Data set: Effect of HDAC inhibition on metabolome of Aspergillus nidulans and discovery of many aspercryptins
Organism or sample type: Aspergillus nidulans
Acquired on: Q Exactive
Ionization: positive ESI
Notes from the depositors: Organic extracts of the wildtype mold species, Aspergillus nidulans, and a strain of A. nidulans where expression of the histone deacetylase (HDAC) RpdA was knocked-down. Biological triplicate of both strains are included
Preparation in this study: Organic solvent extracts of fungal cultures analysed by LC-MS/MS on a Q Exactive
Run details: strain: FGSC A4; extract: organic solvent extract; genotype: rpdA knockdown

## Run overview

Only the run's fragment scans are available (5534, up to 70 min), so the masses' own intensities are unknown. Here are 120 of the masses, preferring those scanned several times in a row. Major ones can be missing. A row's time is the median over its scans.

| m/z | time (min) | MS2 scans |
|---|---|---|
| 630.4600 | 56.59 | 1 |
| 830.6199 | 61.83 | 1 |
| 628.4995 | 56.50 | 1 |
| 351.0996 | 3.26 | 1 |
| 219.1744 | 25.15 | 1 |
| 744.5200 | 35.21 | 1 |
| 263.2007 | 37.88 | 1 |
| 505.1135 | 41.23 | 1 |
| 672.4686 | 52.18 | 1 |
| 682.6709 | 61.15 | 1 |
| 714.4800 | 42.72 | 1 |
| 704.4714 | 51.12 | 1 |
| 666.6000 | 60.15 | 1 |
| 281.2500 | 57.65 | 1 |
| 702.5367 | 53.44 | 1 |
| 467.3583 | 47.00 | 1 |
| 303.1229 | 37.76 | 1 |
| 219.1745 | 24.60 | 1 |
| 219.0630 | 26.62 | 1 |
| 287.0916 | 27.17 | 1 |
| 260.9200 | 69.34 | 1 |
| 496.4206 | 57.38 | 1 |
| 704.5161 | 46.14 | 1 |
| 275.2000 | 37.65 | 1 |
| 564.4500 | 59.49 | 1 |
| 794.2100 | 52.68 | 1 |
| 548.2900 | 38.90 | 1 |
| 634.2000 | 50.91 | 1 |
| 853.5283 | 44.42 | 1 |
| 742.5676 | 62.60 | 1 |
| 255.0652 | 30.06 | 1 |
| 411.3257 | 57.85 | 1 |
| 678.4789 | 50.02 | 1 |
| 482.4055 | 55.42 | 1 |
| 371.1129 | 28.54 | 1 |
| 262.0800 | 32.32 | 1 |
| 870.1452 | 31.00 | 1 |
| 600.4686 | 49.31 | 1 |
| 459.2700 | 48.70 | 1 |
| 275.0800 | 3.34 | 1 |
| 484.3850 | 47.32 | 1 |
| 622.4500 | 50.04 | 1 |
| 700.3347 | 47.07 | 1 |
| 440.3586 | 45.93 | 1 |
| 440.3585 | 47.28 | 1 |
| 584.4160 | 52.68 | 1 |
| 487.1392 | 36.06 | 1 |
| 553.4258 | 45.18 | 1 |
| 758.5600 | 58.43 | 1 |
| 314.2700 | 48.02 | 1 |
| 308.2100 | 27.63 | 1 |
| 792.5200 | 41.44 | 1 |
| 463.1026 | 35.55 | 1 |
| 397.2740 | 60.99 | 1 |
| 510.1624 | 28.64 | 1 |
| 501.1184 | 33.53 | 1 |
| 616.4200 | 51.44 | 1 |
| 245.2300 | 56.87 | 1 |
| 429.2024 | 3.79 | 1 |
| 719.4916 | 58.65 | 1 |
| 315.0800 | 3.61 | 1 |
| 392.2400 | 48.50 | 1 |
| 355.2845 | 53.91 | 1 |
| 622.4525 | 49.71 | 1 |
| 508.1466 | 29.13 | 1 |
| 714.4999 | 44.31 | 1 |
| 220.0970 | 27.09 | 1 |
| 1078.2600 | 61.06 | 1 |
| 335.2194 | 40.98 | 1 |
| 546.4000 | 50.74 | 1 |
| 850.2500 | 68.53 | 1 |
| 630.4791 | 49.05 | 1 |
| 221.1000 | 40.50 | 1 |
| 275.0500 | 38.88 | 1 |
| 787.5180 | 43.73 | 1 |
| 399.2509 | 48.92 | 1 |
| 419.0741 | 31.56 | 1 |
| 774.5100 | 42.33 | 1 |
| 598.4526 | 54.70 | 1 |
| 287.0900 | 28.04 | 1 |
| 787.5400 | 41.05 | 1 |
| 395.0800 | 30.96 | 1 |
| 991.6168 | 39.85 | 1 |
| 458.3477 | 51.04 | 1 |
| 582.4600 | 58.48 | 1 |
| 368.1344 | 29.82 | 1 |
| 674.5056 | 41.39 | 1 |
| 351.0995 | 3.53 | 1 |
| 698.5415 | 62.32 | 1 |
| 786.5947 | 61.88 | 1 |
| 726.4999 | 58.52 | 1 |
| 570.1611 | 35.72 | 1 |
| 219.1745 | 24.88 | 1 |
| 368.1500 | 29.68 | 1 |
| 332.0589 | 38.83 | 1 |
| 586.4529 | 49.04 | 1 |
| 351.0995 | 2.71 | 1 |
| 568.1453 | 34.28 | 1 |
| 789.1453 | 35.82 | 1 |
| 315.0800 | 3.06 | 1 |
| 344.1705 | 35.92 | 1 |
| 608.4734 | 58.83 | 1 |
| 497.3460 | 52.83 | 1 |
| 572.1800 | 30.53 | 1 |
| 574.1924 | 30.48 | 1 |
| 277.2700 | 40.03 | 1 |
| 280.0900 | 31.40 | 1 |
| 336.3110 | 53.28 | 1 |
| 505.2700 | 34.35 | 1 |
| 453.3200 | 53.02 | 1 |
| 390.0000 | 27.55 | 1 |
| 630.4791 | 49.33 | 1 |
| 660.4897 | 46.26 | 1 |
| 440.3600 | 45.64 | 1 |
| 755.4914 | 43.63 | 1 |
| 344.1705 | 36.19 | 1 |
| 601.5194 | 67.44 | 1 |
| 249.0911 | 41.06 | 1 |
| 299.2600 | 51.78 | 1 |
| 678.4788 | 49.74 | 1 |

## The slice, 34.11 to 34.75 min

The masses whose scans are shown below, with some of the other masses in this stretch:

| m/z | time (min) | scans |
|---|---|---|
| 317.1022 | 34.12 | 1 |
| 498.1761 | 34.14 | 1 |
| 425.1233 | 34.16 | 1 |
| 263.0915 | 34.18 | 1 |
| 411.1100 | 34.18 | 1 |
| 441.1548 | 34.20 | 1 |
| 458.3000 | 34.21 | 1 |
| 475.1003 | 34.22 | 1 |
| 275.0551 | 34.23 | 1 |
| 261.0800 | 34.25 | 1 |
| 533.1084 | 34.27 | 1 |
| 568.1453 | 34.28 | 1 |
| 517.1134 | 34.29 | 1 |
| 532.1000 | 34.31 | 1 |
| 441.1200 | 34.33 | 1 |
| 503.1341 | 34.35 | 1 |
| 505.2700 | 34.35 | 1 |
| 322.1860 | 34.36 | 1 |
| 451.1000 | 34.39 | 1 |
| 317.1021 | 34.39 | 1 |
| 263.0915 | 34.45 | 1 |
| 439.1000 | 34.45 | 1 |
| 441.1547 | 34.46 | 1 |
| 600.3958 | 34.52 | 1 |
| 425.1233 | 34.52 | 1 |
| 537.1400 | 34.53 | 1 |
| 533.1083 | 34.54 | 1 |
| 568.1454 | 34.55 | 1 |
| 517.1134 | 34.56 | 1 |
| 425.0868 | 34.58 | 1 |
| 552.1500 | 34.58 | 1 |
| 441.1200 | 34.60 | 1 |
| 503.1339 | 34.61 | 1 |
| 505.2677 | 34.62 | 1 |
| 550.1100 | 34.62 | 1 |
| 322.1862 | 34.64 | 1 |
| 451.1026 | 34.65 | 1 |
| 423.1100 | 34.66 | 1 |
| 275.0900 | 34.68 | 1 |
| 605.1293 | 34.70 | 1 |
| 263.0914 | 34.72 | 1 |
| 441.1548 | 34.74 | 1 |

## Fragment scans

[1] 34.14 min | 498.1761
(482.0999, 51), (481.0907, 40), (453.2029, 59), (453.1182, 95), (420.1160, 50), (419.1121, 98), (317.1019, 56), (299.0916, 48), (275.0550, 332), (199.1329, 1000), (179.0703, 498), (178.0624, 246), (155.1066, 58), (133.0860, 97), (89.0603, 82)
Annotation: Likely formula C26H24O9 ([M+NH4]+, ion C26H28NO9+). (p = 0.77).
Annotated peaks: 89.0603: C4H9O2+; 133.0860: C6H13O3+; 155.1066: C9H15O2+; 178.0624: C10H10O3+•; 179.0703: C10H11O3+; 199.1329: C11H19O3+; 275.0550: C14H11O6+; 299.0916: C17H15O5+; 317.1019: C17H17O6+; 419.1121: C24H19O7+; 453.1182: C24H21O9+ (loss of C2H7N)

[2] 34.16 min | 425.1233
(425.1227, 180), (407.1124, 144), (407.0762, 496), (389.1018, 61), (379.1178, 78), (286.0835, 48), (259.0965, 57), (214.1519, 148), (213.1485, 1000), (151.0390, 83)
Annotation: Likely formula C23H20O8 ([M+H]+, ion C23H21O8+).

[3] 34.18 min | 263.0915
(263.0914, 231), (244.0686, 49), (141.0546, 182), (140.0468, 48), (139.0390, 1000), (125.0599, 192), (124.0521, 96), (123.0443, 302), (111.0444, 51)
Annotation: Likely formula C14H14O5 ([M+H]+, ion C14H15O5+). (p = 1.00). Likely class: Benzene and substituted derivatives.
Chance of each structure for C14H14O5 [M+H]+: violaceol i, Cc1cc(O)c(O)c(Oc2cc(C)cc(O)c2O)c1, p=22%; violaceol-II, Cc1cc(O)c(Oc2cc(C)cc(O)c2O)c(O)c1, p=17%; 3-(2,3-dihydroxy-6-methylphenoxy)-4-methylbenzene-1,2-diol, Cc1ccc(O)c(O)c1Oc1c(C)ccc(O)c1O, p=5%; 3-(2,3-dihydroxy-4-methylphenoxy)-6-methylbenzene-1,2-diol, Cc1ccc(Oc2ccc(C)c(O)c2O)c(O)c1O, p=3%; other, p=53%
Annotated peaks: 111.0444: C6H7O2+; 123.0443: C7H7O2+; 125.0599: C7H9O2+; 139.0390: C7H7O3+; 141.0546: C7H9O3+; 263.0914: C14H15O5+ (precursor)

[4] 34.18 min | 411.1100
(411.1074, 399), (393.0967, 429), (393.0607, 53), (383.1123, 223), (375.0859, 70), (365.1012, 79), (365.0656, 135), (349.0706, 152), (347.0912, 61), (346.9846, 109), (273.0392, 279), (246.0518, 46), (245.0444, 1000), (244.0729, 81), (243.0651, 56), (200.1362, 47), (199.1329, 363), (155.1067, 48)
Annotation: Likely formula C22H18O8 ([M+H]+, ion C22H19O8+). (p = 0.77).
Annotated peaks: 243.0651: C14H11O4+; 245.0444: C13H9O5+; 273.0392: C14H9O6+; 347.0912: C21H15O5+ (loss of CH2O2 + H2O); 349.0706: C20H13O6+ (loss of C2H6O2); 365.0656: C20H13O7+ (loss of C2H6O); 375.0859: C22H15O6+ (loss of 2 H2O); 383.1123: C21H19O7+ (loss of CO); 393.0967: C22H17O7+ (loss of H2O); 411.1074: C22H19O8+ (precursor)

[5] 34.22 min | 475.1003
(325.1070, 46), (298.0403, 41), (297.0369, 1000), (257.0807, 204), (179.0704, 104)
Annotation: Likely formula C24H20O9 ([M+Na]+, ion C24H20NaO9+). This ion alone may not settle the call. (p = 0.75).
Annotated peaks: 179.0704: C10H11O3+; 257.0807: C15H13O4+; 297.0369: C14H10NaO6+

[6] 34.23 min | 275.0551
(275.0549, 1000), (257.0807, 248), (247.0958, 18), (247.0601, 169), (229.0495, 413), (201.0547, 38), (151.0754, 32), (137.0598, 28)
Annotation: Likely formula C14H10O6 ([M+H]+, ion C14H11O6+). (p = 0.86).
Annotated peaks: 201.0547: C12H9O3+ (loss of C2H2O3); 229.0495: C13H9O4+ (loss of CH2O2); 247.0601: C13H11O5+ (loss of CO); 275.0549: C14H11O6+ (precursor)

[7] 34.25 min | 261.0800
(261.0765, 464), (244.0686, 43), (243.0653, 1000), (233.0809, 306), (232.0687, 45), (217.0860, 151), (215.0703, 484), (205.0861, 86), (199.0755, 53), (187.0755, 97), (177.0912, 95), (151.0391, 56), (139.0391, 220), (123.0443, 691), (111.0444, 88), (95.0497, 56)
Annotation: Probably not a sample metabolite as such: calcium adduct ion, CaC13H17O3+. (p = 0.59)

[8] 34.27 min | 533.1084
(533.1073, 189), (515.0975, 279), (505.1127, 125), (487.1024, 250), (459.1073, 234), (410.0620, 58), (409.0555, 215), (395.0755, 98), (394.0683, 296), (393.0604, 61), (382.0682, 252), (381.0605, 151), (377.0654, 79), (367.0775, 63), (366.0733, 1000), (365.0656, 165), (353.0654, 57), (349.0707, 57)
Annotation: Likely formula C28H20O11 ([M+H]+, ion C28H21O11+). (p = 0.84).
Annotated peaks: 349.0707: C20H13O6+; 353.0654: C19H13O7+; 365.0656: C20H13O7+; 366.0733: C20H14O7+•; 377.0654: C21H13O7+; 381.0605: C20H13O8+; 382.0682: C20H14O8+•; 393.0604: C21H13O8+; 394.0683: C21H14O8+•; 409.0555: C21H13O9+; 459.1073: C26H19O8+ (loss of C2H2O3); 487.1024: C27H19O9+ (loss of CH2O2); 505.1127: C27H21O10+ (loss of CO); 515.0975: C28H19O10+ (loss of H2O); 533.1073: C28H21O11+ (precursor)

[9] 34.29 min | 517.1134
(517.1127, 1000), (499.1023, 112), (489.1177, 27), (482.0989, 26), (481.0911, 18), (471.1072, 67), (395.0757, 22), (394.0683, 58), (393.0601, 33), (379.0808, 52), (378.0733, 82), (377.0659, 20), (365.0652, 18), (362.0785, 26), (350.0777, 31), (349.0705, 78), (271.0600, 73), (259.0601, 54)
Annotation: Likely formula C28H20O10 ([M+H]+, ion C28H21O10+). A better scan would help confirm this. (p = 0.84).
Annotated peaks: 259.0601: C14H11O5+; 271.0600: C15H11O5+; 349.0705: C20H13O6+; 362.0785: C21H14O6+•; 365.0652: C20H13O7+; 377.0659: C21H13O7+; 378.0733: C21H14O7+•; 379.0808: C21H15O7+; 393.0601: C21H13O8+; 394.0683: C21H14O8+•; 395.0757: C21H15O8+; 471.1072: C27H19O8+ (loss of CH2O2); 481.0911: C28H17O8+ (loss of 2 H2O); 482.0989: C28H18O8+•; 489.1177: C27H21O9+ (loss of CO); 499.1023: C28H19O9+ (loss of H2O); 517.1127: C28H21O10+ (precursor)

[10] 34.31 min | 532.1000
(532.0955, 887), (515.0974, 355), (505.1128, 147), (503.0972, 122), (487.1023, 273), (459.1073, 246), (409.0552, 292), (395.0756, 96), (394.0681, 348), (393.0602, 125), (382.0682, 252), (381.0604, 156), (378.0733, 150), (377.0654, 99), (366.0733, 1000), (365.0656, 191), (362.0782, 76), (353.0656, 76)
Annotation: Tentative formulas, best first: C29H19NNaO8+, score 0.16.

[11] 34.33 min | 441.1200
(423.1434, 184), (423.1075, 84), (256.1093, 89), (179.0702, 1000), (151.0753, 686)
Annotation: Tentative formulas, best first: C23H21O9+, score 0.66; C24H17N4O5+, score 0.28. If C23H21O9+: assigned product ions: 423.1075 C23H19O8+, 179.0702 C10H11O3+, 151.0753 C9H11O2+.

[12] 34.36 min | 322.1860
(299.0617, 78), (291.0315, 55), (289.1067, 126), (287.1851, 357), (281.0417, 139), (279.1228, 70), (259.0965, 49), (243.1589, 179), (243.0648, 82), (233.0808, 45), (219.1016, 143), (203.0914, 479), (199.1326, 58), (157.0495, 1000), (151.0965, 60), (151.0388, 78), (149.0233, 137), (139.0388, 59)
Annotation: Best ion formula, uncertain: C14H28NO7+. (p = 0.58).
Annotated peaks: 139.0388: C7H7O3+; 149.0233: C8H5O3+; 151.0388: C8H7O3+; 151.0965: C6H15O4+; 157.0495: C7H9O4+; 199.1326: C11H19O3+; 203.0914: C9H15O5+; 219.1016: C13H15O3+; 243.1589: C13H23O4+ (loss of CH5NO3)

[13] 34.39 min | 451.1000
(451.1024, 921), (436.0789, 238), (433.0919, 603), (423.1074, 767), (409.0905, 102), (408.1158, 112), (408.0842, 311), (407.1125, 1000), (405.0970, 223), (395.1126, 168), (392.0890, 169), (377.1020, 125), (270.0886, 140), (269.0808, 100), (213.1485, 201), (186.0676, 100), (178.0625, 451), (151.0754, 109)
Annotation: Losses from the precursor: H2O to 433.0919, CO to 423.1074, CO2 to 407.1125, CH2O2 to 405.0970. Tentative formulas, best first: C22H20NaO9+, score 0.44; C17H24O12P+, score 0.43.

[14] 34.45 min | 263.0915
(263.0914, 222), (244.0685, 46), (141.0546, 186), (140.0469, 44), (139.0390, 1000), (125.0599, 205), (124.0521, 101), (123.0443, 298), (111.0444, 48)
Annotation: Likely formula C14H14O5 ([M+H]+, ion C14H15O5+). (p = 1.00).
Chance of each structure for C14H14O5 [M+H]+: violaceol i, Cc1cc(O)c(O)c(Oc2cc(C)cc(O)c2O)c1, p=22%; violaceol-II, Cc1cc(O)c(Oc2cc(C)cc(O)c2O)c(O)c1, p=17%; 3-(2,3-dihydroxy-6-methylphenoxy)-4-methylbenzene-1,2-diol, Cc1ccc(O)c(O)c1Oc1c(C)ccc(O)c1O, p=5%; 3-(2,3-dihydroxy-4-methylphenoxy)-6-methylbenzene-1,2-diol, Cc1ccc(Oc2ccc(C)c(O)c2O)c(O)c1O, p=3%; other, p=53%
Annotated peaks: 111.0444: C6H7O2+; 123.0443: C7H7O2+; 124.0521: C7H8O2+•; 125.0599: C7H9O2+; 139.0390: C7H7O3+; 141.0546: C7H9O3+; 263.0914: C14H15O5+ (precursor)

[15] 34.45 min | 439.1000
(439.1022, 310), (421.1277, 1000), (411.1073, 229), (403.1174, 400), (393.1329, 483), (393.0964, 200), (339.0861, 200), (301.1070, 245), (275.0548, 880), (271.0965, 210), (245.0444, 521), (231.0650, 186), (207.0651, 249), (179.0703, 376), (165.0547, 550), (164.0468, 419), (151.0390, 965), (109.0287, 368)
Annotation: Losses from the precursor: CO to 411.1073, CH2O2 to 393.0964. Fragments with one fitting formula: 109.0287 C6H5O2+.

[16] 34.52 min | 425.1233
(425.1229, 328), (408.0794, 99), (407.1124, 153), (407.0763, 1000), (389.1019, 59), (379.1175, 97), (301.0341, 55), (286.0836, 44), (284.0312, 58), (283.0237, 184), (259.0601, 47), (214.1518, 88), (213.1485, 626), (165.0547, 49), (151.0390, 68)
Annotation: Likely formula C23H20O8 ([M+H]+, ion C23H21O8+).

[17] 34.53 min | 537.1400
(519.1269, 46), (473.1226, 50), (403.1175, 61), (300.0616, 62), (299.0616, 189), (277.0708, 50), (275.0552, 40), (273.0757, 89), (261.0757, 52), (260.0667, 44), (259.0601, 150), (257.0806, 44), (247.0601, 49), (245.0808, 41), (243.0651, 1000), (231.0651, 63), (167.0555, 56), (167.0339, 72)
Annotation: Best ion formula, uncertain: C28H25O11+. (p = 0.60).
Annotated peaks: 167.0339: C8H7O4+; 167.0555: C5H11O6+; 231.0651: C13H11O4+; 243.0651: C14H11O4+; 245.0808: C14H13O4+; 247.0601: C13H11O5+; 257.0806: C15H13O4+; 259.0601: C14H11O5+; 261.0757: C14H13O5+; 273.0757: C15H13O5+; 275.0552: C14H11O6+; 277.0708: C14H13O6+; 299.0616: C9H15O11+; 403.1175: C24H19O6+; 473.1226: C27H21O8+ (loss of CH2O2 + H2O)

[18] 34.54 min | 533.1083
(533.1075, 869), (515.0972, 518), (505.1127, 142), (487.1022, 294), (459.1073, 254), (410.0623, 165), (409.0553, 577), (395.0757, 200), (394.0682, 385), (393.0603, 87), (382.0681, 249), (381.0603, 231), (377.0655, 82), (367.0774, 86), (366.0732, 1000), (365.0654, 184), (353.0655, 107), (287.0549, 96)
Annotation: Likely formula C28H20O11 ([M+H]+, ion C28H21O11+). (p = 0.84).
Annotated peaks: 287.0549: C15H11O6+; 353.0655: C19H13O7+; 365.0654: C20H13O7+; 366.0732: C20H14O7+•; 377.0655: C21H13O7+; 381.0603: C20H13O8+; 382.0681: C20H14O8+•; 393.0603: C21H13O8+; 394.0682: C21H14O8+•; 395.0757: C21H15O8+; 409.0553: C21H13O9+; 459.1073: C26H19O8+ (loss of C2H2O3); 487.1022: C27H19O9+ (loss of CH2O2); 505.1127: C27H21O10+ (loss of CO); 515.0972: C28H19O10+ (loss of H2O); 533.1075: C28H21O11+ (precursor)

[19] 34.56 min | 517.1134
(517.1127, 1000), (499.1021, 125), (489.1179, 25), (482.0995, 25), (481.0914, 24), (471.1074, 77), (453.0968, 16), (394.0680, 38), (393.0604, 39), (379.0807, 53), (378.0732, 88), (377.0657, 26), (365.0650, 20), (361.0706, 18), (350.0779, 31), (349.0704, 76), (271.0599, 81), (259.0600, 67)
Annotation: Possibly a dimer of the ion at 259.0600. Tentative formulas, best first: C28H21O10+, score 0.89. If C28H21O10+: peaks explained: 499.1021 C28H19O9+, 489.1179 C27H21O9+, 481.0914 C28H17O8+, 471.1074 C27H19O8+, 453.0968 C27H17O7+, 393.0604 C21H13O8+, 379.0807 C21H15O7+, 377.0657 C21H13O7+, 365.0650 C20H13O7+, 361.0706 C21H13O6+, 349.0704 C20H13O6+, 271.0599 C15H11O5+, 259.0600 C14H11O5+.

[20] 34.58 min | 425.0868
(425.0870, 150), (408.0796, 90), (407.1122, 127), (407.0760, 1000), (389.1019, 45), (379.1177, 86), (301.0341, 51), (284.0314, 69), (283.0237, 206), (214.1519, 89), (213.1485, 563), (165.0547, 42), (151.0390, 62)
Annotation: Likely formula C22H16O9 ([M+H]+, ion C22H17O9+). (p = 0.86).
Annotated peaks: 151.0390: C8H7O3+; 165.0547: C9H9O3+; 301.0341: C15H9O7+; 407.0760: C22H15O8+ (loss of H2O); 425.0870: C22H17O9+ (precursor)

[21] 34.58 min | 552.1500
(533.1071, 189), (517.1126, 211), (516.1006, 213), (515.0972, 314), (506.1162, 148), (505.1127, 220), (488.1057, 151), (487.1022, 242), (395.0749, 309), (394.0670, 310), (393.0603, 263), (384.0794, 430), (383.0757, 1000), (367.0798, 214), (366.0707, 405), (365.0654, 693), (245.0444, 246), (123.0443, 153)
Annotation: Losses from the precursor: H2O + NH3 to 517.1126. Fragments with one fitting formula: 123.0443 C7H7O2+.

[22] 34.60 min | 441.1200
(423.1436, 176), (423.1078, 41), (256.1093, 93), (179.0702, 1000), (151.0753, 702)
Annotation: Tentative formulas, best first: C23H21O9+, score 0.73; C24H17N4O5+, score 0.25. If C23H21O9+: assigned product ions: 423.1078 C23H19O8+, 179.0702 C10H11O3+, 151.0753 C9H11O2+.

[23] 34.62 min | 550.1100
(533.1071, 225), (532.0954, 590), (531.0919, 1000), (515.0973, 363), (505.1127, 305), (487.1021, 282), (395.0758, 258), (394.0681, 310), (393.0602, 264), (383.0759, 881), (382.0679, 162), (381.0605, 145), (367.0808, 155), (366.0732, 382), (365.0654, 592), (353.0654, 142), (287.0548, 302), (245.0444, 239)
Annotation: Tentative formulas, best first: C26H20N3O11+, score 0.46; C29H19F3NO7+, score 0.08.

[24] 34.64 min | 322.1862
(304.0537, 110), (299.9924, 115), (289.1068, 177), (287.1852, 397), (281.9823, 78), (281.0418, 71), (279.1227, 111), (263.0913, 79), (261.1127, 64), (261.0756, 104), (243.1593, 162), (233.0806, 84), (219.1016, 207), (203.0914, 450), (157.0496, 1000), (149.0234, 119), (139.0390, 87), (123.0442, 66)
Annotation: Best ion formula, uncertain: C14H28NO7+. (p = 0.60).
Annotated peaks: 123.0442: C7H7O2+; 139.0390: C7H7O3+; 149.0234: C8H5O3+; 157.0496: C7H9O4+; 203.0914: C9H15O5+; 219.1016: C13H15O3+; 243.1593: C13H23O4+ (loss of CH5NO3)

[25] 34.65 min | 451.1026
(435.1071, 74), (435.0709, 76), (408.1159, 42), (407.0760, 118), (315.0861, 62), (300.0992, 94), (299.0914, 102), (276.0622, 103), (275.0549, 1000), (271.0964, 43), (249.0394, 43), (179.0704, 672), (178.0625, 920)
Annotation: Tentative formulas, best first: C24H19O9+, score 0.82. The first would be C24H18O9 as [M+H]+. If C24H19O9+: peaks explained: 435.0709 C23H15O9+, 407.0760 C22H15O8+, 315.0861 C17H15O6+, 299.0914 C17H15O5+, 275.0549 C14H11O6+, 271.0964 C16H15O4+, 249.0394 C12H9O6+, 179.0704 C10H11O3+.

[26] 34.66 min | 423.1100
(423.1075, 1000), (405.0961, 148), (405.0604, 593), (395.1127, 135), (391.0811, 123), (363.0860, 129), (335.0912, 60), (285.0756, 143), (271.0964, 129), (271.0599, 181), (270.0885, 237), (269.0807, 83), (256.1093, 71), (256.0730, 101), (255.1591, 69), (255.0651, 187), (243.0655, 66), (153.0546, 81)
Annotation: Composition C23H19O8+; not identified further. (p = 0.95).
Annotated peaks: 153.0546: C8H9O3+; 243.0655: C14H11O4+; 255.0651: C15H11O4+; 256.0730: C15H12O4+•; 269.0807: C16H13O4+; 270.0885: C16H14O4+•; 271.0599: C15H11O5+; 271.0964: C16H15O4+; 285.0756: C16H13O5+; 335.0912: C20H15O5+ (loss of C3H4O3); 363.0860: C21H15O6+ (loss of C2H4O2); 391.0811: C22H15O7+ (loss of CH4O); 395.1127: C22H19O7+ (loss of CO); 423.1075: C23H19O8+ (precursor)

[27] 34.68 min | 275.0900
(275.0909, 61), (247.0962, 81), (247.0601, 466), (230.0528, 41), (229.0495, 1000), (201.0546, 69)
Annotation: Losses from the precursor: C2H4 to 247.0601, C2H6O to 229.0495. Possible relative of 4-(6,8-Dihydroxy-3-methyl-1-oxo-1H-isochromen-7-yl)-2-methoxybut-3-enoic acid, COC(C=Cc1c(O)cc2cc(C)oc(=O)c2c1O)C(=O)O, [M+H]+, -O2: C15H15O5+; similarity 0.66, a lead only.

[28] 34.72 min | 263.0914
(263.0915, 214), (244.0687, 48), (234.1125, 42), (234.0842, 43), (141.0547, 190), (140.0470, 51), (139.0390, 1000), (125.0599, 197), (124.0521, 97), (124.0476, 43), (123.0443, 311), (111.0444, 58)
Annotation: Likely formula C14H14O5 ([M+H]+, ion C14H15O5+). (p = 0.99). Likely class: Benzene and substituted derivatives.
Chance of each structure for C14H14O5 [M+H]+: violaceol i, Cc1cc(O)c(O)c(Oc2cc(C)cc(O)c2O)c1, p=22%; violaceol-II, Cc1cc(O)c(Oc2cc(C)cc(O)c2O)c(O)c1, p=17%; 3-(2,3-dihydroxy-6-methylphenoxy)-4-methylbenzene-1,2-diol, Cc1ccc(O)c(O)c1Oc1c(C)ccc(O)c1O, p=5%; 3-(2,3-dihydroxy-4-methylphenoxy)-6-methylbenzene-1,2-diol, Cc1ccc(Oc2ccc(C)c(O)c2O)c(O)c1O, p=3%; other, p=53%
Annotated peaks: 111.0444: C6H7O2+; 123.0443: C7H7O2+; 125.0599: C7H9O2+; 139.0390: C7H7O3+; 141.0547: C7H9O3+; 263.0915: C14H15O5+ (precursor)

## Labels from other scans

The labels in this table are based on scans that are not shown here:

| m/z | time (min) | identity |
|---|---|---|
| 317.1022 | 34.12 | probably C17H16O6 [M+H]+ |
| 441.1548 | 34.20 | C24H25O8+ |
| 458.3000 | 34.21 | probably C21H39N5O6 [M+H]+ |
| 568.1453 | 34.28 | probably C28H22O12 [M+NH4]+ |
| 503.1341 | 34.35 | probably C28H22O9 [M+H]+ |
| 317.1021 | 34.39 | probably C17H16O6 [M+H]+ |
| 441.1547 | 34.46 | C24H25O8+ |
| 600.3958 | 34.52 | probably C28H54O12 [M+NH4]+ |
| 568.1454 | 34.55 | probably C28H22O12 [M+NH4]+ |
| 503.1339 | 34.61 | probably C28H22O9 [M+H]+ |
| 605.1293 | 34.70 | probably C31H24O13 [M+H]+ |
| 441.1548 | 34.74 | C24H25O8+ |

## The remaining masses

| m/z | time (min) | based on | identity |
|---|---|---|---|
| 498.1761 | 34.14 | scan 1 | probably C26H24O9 [M+NH4]+ |
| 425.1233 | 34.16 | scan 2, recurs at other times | probably C23H20O8 [M+H]+ (perhaps background, or a peak's tail) |
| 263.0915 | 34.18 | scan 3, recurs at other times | probably C14H14O5 [M+H]+ (perhaps background, or a peak's tail) |
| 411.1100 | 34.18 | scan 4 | probably C22H18O8 [M+H]+ |
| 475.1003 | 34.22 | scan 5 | probably C24H20O9 [M+Na]+ |
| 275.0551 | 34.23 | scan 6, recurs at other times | probably C14H10O6 [M+H]+ (perhaps background, or a peak's tail) |
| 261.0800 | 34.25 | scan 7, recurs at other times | probably a calcium adduct ion (perhaps background, or a peak's tail) |
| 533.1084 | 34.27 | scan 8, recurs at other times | probably C28H20O11 [M+H]+ (perhaps background, or a peak's tail) |
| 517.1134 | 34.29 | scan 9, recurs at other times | probably C28H20O10 [M+H]+ (perhaps background, or a peak's tail) |
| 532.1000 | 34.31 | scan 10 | no label |
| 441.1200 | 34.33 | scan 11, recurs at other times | no label (perhaps background, or a peak's tail) |
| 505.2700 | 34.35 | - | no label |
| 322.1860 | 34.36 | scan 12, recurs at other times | tentatively C14H28NO7+ (perhaps background, or a peak's tail) |
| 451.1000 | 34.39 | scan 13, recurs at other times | no label (perhaps background, or a peak's tail) |
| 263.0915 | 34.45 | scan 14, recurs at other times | probably C14H14O5 [M+H]+ (perhaps background, or a peak's tail) |
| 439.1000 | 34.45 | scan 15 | no label |
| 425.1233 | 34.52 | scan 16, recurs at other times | probably C23H20O8 [M+H]+ (perhaps background, or a peak's tail) |
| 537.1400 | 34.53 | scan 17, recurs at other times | tentatively C28H25O11+ (perhaps background, or a peak's tail) |
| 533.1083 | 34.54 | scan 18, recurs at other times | probably C28H20O11 [M+H]+ (perhaps background, or a peak's tail) |
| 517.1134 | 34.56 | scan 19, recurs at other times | no label (perhaps background, or a peak's tail) |
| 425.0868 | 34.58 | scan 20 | probably C22H16O9 [M+H]+ |
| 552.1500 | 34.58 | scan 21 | no label |
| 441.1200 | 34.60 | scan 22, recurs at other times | no label (perhaps background, or a peak's tail) |
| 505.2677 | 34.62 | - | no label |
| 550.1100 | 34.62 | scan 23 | no label |
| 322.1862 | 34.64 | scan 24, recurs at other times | tentatively C14H28NO7+ (perhaps background, or a peak's tail) |
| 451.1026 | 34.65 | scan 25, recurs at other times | no label (perhaps background, or a peak's tail) |
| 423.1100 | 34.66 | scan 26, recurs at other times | C23H19O8+ (perhaps background, or a peak's tail) |
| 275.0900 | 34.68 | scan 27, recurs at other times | no label (perhaps background, or a peak's tail) |
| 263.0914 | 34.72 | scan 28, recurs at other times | probably C14H14O5 [M+H]+ (perhaps background, or a peak's tail) |